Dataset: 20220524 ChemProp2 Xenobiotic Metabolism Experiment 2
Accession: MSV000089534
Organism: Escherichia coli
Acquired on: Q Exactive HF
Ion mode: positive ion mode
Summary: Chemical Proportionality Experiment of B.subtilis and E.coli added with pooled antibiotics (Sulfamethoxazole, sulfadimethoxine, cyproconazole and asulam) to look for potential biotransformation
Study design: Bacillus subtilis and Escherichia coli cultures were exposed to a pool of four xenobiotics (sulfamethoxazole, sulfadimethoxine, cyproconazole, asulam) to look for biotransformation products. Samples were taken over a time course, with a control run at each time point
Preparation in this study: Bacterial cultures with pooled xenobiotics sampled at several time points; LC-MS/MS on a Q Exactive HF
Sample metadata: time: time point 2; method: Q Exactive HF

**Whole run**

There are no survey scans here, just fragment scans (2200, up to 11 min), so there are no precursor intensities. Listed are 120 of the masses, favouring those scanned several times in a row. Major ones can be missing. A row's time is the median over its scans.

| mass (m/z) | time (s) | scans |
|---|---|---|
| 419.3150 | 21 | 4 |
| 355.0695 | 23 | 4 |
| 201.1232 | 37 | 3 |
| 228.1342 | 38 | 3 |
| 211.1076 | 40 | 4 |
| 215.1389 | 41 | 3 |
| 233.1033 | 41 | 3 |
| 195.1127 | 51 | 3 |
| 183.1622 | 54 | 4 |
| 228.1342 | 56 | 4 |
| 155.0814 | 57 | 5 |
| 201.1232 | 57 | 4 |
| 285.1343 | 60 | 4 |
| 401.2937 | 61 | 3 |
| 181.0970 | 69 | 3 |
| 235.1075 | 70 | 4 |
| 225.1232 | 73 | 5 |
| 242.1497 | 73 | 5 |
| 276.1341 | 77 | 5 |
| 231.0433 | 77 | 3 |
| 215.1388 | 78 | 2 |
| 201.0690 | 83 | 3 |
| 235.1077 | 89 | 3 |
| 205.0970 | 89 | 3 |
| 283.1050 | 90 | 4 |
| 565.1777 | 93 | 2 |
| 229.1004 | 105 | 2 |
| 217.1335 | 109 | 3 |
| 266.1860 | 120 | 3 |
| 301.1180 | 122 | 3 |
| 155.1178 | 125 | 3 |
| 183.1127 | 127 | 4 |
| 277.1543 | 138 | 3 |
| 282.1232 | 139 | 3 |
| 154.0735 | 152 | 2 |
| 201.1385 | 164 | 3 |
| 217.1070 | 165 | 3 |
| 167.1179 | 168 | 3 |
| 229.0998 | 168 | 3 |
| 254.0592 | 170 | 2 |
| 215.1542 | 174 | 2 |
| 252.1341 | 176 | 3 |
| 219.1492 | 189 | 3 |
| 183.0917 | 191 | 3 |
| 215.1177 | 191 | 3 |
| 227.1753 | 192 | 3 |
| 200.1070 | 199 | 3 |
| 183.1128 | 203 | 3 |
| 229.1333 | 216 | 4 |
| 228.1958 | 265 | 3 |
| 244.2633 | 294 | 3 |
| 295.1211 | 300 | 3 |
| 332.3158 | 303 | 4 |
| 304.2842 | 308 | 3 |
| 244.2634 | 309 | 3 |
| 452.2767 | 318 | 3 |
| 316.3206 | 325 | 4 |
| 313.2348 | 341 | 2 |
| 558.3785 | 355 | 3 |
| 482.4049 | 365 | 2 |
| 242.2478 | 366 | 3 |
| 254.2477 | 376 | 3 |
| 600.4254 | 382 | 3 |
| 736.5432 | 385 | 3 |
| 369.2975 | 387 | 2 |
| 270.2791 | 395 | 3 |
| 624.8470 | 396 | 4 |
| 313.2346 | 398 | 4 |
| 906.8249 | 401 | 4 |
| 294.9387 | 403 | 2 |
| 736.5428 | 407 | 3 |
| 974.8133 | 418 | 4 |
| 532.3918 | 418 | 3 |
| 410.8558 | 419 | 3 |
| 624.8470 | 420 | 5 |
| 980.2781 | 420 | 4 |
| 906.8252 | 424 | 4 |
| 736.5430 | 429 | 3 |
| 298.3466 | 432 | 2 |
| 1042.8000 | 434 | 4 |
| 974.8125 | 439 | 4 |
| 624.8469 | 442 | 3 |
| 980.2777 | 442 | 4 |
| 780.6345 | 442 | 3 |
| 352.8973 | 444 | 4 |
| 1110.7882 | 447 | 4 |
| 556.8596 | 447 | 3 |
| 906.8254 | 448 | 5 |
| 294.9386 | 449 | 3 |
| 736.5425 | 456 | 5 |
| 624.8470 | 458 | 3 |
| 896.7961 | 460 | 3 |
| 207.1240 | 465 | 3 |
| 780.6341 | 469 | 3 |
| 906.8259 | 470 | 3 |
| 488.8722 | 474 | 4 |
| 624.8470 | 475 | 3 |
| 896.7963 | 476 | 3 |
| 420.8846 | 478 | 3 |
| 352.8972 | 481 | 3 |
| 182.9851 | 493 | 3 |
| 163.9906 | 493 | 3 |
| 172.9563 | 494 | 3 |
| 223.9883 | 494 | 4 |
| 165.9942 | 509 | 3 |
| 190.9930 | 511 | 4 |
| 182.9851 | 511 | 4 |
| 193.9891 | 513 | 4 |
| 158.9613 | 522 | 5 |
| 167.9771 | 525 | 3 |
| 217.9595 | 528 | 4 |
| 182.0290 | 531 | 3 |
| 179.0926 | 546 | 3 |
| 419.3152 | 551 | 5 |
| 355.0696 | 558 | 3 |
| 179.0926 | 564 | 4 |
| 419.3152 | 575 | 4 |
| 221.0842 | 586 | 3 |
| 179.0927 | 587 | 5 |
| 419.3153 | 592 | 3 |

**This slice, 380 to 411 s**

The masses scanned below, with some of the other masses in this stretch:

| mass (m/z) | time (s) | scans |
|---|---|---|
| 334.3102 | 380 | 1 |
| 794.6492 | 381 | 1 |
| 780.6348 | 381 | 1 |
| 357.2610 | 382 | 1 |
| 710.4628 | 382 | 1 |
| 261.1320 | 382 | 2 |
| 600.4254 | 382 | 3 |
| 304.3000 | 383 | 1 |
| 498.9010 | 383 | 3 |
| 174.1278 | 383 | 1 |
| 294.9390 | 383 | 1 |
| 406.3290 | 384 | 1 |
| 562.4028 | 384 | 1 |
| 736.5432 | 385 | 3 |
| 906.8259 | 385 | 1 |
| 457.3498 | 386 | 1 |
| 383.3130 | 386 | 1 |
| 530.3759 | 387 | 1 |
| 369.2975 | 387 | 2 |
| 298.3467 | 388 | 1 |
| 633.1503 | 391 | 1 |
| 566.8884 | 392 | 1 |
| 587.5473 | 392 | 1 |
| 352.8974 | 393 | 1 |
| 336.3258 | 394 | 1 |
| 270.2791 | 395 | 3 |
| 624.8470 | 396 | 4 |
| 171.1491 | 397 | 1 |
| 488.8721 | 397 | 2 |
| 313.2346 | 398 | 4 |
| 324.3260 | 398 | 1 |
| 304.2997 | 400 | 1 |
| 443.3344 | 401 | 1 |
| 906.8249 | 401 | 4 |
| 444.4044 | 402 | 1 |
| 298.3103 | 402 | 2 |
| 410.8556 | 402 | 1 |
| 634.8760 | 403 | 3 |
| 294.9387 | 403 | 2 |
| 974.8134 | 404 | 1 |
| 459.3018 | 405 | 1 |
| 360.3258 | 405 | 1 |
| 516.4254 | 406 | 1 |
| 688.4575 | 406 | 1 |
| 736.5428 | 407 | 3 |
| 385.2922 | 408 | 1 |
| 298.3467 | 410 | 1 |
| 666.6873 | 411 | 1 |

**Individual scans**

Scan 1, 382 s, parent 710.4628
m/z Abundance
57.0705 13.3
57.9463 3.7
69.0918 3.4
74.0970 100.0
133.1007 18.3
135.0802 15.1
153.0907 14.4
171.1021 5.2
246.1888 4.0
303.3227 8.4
Candidate ion formulas, none certain: C42H64NO8+, score 0.70. If right, neutral C42H63NO8, [M+H]+. If C42H64NO8+: assigned ions: 171.1021 C9H15O3+, 153.0907 C9H13O2+, 135.0802 C9H11O+, 133.1007 C10H13+, 74.0970 C4H12N+, 57.0705 C4H9+.

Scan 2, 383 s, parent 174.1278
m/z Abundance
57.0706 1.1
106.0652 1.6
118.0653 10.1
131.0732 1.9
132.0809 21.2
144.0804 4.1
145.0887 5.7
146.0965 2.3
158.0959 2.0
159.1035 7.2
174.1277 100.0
[M+H]+ of C12H15N, probably 2,2,4-Trimethyl-1,2-dihydroquinoline, CC1=CC(C)(C)Nc2ccccc21. Likely class: Quinolines and derivatives.
Possible structures for C12H15N [M+H]+ (probability):
2,2,4-Trimethyl-1,2-dihydroquinoline, CC1=CC(C)(C)Nc2ccccc21 0.88
other 0.12
Fragment ions:
57.0706: C4H9+ (loss of C8H7N)
106.0652: C7H8N+ (loss of C5H8)
118.0653: C8H8N+ (loss of C4H8)
132.0809: C9H10N+ (loss of C3H6)
144.0804: C10H10N+ (loss of C2H6)
145.0887: C10H11N+•
146.0965: C10H12N+ (loss of C2H4)
158.0959: C11H12N+ (loss of CH4)
159.1035: C11H13N+•
174.1277: precursor

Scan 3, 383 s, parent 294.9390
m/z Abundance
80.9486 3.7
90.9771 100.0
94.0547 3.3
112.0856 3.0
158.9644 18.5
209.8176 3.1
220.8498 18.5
Reads as salt cluster ion.

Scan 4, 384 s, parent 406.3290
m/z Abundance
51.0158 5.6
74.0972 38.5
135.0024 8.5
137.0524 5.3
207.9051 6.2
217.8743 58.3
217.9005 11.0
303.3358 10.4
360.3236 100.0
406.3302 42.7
Ion formula probably C23H45NNaO3+.
Possible structures for C23H45NO3 [M+Na]+ (probability):
Serinolamide A, CCCCCCCCCCCCCC=CCCC(=O)N(C)C(CO)COC 0.18
11-(dodecanoylamino)undecanoic acid, CCCCCCCCCCCC(=O)NCCCCCCCCCCC(=O)O 0.04
other 0.78
Fragment ions:
74.0972: C4H12N+
360.3236: C22H43NNaO+ (loss of CH2O2)
406.3302: precursor

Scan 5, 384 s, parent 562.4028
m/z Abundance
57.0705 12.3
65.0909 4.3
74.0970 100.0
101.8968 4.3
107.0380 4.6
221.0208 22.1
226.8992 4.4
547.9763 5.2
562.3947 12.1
Low-mass fragments fit 74.0970 C4H12N+, 57.0705 C4H9+.

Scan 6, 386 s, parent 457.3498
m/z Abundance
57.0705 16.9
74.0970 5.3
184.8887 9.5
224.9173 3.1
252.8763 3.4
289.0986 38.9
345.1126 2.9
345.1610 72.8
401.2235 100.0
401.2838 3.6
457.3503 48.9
Ion formula probably C24H50NaO6+. This ion alone may not settle the call. Some main peaks are unassigned, so the spectrum may be mixed.

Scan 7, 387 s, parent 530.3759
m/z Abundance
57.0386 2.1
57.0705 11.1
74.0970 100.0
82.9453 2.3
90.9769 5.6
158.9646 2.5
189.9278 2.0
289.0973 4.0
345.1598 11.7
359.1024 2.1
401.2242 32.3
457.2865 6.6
Low-mass fragments fit 74.0970 C4H12N+, 57.0705 C4H9+.

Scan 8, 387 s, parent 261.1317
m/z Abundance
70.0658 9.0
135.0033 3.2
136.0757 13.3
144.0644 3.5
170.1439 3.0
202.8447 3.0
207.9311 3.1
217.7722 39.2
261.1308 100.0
Low-mass fragments fit 136.0757 C8H10NO+, 70.0658 C4H8N+. Commonly read as 136.0757 (tyrosine immonium), 70.0658 (proline immonium), though other structures fit.

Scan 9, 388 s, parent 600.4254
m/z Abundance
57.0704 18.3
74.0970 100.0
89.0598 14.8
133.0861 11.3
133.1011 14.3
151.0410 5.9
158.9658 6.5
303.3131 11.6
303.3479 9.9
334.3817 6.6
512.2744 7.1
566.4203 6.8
Low-mass fragments fit 133.1011 C10H13+, 133.0861 C6H13O3+, 89.0598 C4H9O2+, 74.0970 C4H12N+, 57.0704 C4H9+.

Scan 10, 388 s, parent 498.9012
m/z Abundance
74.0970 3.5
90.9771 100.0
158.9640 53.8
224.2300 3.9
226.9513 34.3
Reads as salt cluster ion.

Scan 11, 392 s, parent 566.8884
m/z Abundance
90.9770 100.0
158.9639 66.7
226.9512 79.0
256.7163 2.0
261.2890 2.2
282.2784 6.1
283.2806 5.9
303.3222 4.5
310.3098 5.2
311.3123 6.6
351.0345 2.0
Reads as salt cluster ion.

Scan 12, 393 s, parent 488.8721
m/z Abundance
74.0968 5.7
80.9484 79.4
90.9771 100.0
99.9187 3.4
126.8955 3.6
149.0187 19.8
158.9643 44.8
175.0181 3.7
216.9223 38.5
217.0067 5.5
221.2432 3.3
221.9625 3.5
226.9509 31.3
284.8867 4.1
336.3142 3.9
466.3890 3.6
Reads as inorganic or metal-containing ion.

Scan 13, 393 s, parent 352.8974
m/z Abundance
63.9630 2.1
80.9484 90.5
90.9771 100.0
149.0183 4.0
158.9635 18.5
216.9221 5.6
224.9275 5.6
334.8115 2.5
Reads as inorganic or metal-containing ion.

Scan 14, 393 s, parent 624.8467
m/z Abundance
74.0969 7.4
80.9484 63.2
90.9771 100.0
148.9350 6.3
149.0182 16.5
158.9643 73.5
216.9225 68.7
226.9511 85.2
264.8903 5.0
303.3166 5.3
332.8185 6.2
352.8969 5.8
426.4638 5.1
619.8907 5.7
Reads as inorganic or metal-containing ion.

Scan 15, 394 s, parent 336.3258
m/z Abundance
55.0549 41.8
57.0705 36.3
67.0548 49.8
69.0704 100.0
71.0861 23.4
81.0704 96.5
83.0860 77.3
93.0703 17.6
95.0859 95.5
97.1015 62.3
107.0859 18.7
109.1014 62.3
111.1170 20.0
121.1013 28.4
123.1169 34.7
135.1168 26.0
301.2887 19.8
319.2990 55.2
Tentatively the lipid FA 22:2 amide (C22H41NO, [M+H]+).
Fragment ions:
55.0549: C4H7+
57.0705: C4H9+
67.0548: C5H7+
69.0704: C5H9+
71.0861: C5H11+
81.0704: C6H9+
83.0860: C6H11+
93.0703: C7H9+
95.0859: C7H11+
97.1015: C7H13+
107.0859: C8H11+
109.1014: C8H13+
111.1170: C8H15+
121.1013: C9H13+
123.1169: C9H15+
135.1168: C10H15+
301.2887: C22H37+ (loss of H2O + NH3)
319.2990: C22H39O+ (loss of NH3)

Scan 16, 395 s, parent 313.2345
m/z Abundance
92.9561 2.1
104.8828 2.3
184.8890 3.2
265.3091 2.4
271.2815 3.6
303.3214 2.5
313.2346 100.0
Ion formula C16H34NaO4+; adduct and structure open. This ion alone may not settle the call.

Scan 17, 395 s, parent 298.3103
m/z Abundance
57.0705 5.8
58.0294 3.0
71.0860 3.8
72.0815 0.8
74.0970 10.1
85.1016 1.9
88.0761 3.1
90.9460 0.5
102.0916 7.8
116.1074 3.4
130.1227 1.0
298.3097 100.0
Tentatively N,N-diethylpentadecanamide, CCCCCCCCCCCCCCC(=O)N(CC)CC or a related isomer (C19H39NO, [M+H]+).
Possible structures for C19H39NO [M+H]+ (probability):
N,N-diethylpentadecanamide, CCCCCCCCCCCCCCC(=O)N(CC)CC 0.38
other 0.62
Fragment ions:
57.0705: C4H9+
58.0294: C2H4NO+
71.0860: C5H11+
72.0815: C4H10N+
74.0970: C4H12N+
85.1016: C6H13+
88.0761: C4H10NO+
102.0916: C5H12NO+ (loss of C14H28)
116.1074: C6H14NO+ (loss of C13H26)
130.1227: C7H16NO+ (loss of C12H24)
298.3097: precursor

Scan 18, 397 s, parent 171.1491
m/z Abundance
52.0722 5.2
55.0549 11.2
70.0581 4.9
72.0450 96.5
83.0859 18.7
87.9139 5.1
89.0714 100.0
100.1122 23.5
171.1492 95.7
Likely formula C9H18N2O ([M+H]+, ion C9H19N2O+).
Possible structures for C9H18N2O [M+H]+ (probability):
3-Cyclohexyl-1,1-dimethylurea, CN(C)C(=O)NC1CCCCC1 0.28
other 0.72
Fragment ions:
55.0549: C4H7+ (loss of C5H12N2O)
72.0450: C3H6NO+ (loss of C6H13N)
83.0859: C6H11+ (loss of C3H8N2O)
89.0714: C3H9N2O+ (loss of C6H10)
100.1122: C6H14N+ (loss of C3H5NO)
171.1492: precursor

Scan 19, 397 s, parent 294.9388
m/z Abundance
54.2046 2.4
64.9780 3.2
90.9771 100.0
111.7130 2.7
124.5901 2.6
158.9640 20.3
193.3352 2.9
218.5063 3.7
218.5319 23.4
Reads as salt cluster ion.

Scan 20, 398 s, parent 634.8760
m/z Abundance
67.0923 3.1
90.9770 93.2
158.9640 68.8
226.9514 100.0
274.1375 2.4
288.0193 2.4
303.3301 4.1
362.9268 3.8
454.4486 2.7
Reads as salt cluster ion.

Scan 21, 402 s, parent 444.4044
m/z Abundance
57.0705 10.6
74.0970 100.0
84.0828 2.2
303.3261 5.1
Ion formula C26H54NO4+; adduct and structure open. A better scan would help confirm this.
Possible structures for C26H53NO4 [M+H]+ (probability):
(1-hydroxy-3-octadecoxypropan-2-yl) N-butylcarbamate, CCCCCCCCCCCCCCCCCCOCC(CO)OC(=O)NCCCC 0.19
other 0.81
Fragment ions:
57.0705: C4H9+
74.0970: C4H12N+

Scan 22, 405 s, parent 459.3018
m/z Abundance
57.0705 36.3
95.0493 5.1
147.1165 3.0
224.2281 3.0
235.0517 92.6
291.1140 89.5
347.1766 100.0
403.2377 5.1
Likely formula C28H43O3P ([M+H]+, ion C28H44O3P+).
Possible structures for C28H43O3P [M+H]+ (probability):
bis(2,4-ditert-butylphenyl) hydrogen phosphite, CC(C)(C)c1ccc(OP(O)Oc2ccc(C(C)(C)C)cc2C(C)(C)C)c(C(C)(C)C)c1 0.49
bis(3,5-ditert-butylphenyl) hydrogen phosphite, CC(C)(C)c1cc(OP(O)Oc2cc(C(C)(C)C)cc(C(C)(C)C)c2)cc(C(C)(C)C)c1 0.03
bis(3,4-ditert-butylphenyl) hydrogen phosphite, CC(C)(C)c1ccc(OP(O)Oc2ccc(C(C)(C)C)c(C(C)(C)C)c2)cc1C(C)(C)C 0.03
other 0.45
Fragment ions:
57.0705: C4H9+
235.0517: C12H12O3P+
291.1140: C16H20O3P+ (loss of C12H24)
347.1766: C20H28O3P+ (loss of C8H16)

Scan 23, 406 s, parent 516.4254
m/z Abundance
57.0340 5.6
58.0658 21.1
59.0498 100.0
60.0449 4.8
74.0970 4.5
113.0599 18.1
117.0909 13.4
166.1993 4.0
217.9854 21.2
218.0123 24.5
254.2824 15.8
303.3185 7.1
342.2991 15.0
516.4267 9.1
Candidate ion formulas, none certain: C29H58NO6+, score 0.70. If C29H58NO6+: peaks explained: 117.0909 C6H13O2+, 113.0599 C6H9O2+, 59.0498 C3H7O+, 57.0340 C3H5O+.

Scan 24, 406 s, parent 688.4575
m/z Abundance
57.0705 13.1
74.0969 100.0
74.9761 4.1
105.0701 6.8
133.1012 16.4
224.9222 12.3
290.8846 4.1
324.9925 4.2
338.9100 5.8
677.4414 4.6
Low-mass fragments fit 133.1012 C10H13+, 105.0701 C8H9+, 74.0969 C4H12N+, 57.0705 C4H9+.

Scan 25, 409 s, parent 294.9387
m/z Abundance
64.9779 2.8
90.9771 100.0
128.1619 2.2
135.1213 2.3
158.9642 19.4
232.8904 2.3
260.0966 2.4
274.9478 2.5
Reads as salt cluster ion.

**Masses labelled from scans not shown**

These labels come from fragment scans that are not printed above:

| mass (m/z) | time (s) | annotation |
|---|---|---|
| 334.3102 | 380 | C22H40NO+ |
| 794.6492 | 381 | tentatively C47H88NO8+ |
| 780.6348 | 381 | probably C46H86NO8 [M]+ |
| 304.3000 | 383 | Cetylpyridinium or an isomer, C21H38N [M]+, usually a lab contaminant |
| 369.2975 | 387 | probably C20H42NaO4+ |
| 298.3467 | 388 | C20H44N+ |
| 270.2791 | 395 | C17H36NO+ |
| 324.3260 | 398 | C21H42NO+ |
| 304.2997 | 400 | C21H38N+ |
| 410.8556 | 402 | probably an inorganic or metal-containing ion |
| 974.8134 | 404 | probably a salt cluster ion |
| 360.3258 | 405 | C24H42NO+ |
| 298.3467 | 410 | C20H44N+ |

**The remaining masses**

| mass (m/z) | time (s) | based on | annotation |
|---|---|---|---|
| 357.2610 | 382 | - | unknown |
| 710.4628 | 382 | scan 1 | unknown |
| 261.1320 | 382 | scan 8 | unknown |
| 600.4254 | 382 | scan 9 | unknown |
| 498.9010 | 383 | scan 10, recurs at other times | probably a salt cluster ion (perhaps background, or a peak's tail) |
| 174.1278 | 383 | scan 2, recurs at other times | likely 2,2,4-Trimethyl-1,2-dihydroquinoline, C12H15N [M+H]+, usually a lab contaminant (perhaps background, or a peak's tail) |
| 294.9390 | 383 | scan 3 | probably a salt cluster ion |
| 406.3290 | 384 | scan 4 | tentatively C23H45NNaO3+ |
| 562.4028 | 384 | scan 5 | unknown |
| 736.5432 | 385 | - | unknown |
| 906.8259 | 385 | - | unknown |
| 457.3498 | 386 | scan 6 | tentatively C24H50NaO6+ (the spectrum may be mixed) |
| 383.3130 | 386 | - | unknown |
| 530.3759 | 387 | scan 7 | unknown |
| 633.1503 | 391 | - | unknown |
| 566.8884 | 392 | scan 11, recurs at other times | probably a salt cluster ion (perhaps background, or a peak's tail) |
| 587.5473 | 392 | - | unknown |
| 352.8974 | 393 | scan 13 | probably an inorganic or metal-containing ion |
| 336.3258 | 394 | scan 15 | tentatively FA 22:2 amide, C22H41NO [M+H]+, usually a lab contaminant |
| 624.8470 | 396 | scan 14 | probably an inorganic or metal-containing ion |
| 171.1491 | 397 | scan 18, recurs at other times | probably C9H18N2O [M+H]+ (perhaps background, or a peak's tail) |
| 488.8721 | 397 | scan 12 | probably an inorganic or metal-containing ion |
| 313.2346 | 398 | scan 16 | probably C16H34NaO4+ |
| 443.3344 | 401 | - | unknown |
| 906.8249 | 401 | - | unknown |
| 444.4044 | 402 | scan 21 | probably C26H54NO4+ |
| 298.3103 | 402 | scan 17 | tentatively N,N-diethylpentadecanamide or an isomer, C19H39NO [M+H]+, usually a lab contaminant |
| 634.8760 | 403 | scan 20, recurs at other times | probably a salt cluster ion (perhaps background, or a peak's tail) |
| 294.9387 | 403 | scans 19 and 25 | probably a salt cluster ion |
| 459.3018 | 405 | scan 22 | probably C28H43O3P [M+H]+ |
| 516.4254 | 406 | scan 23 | unknown |
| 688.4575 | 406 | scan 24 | unknown |
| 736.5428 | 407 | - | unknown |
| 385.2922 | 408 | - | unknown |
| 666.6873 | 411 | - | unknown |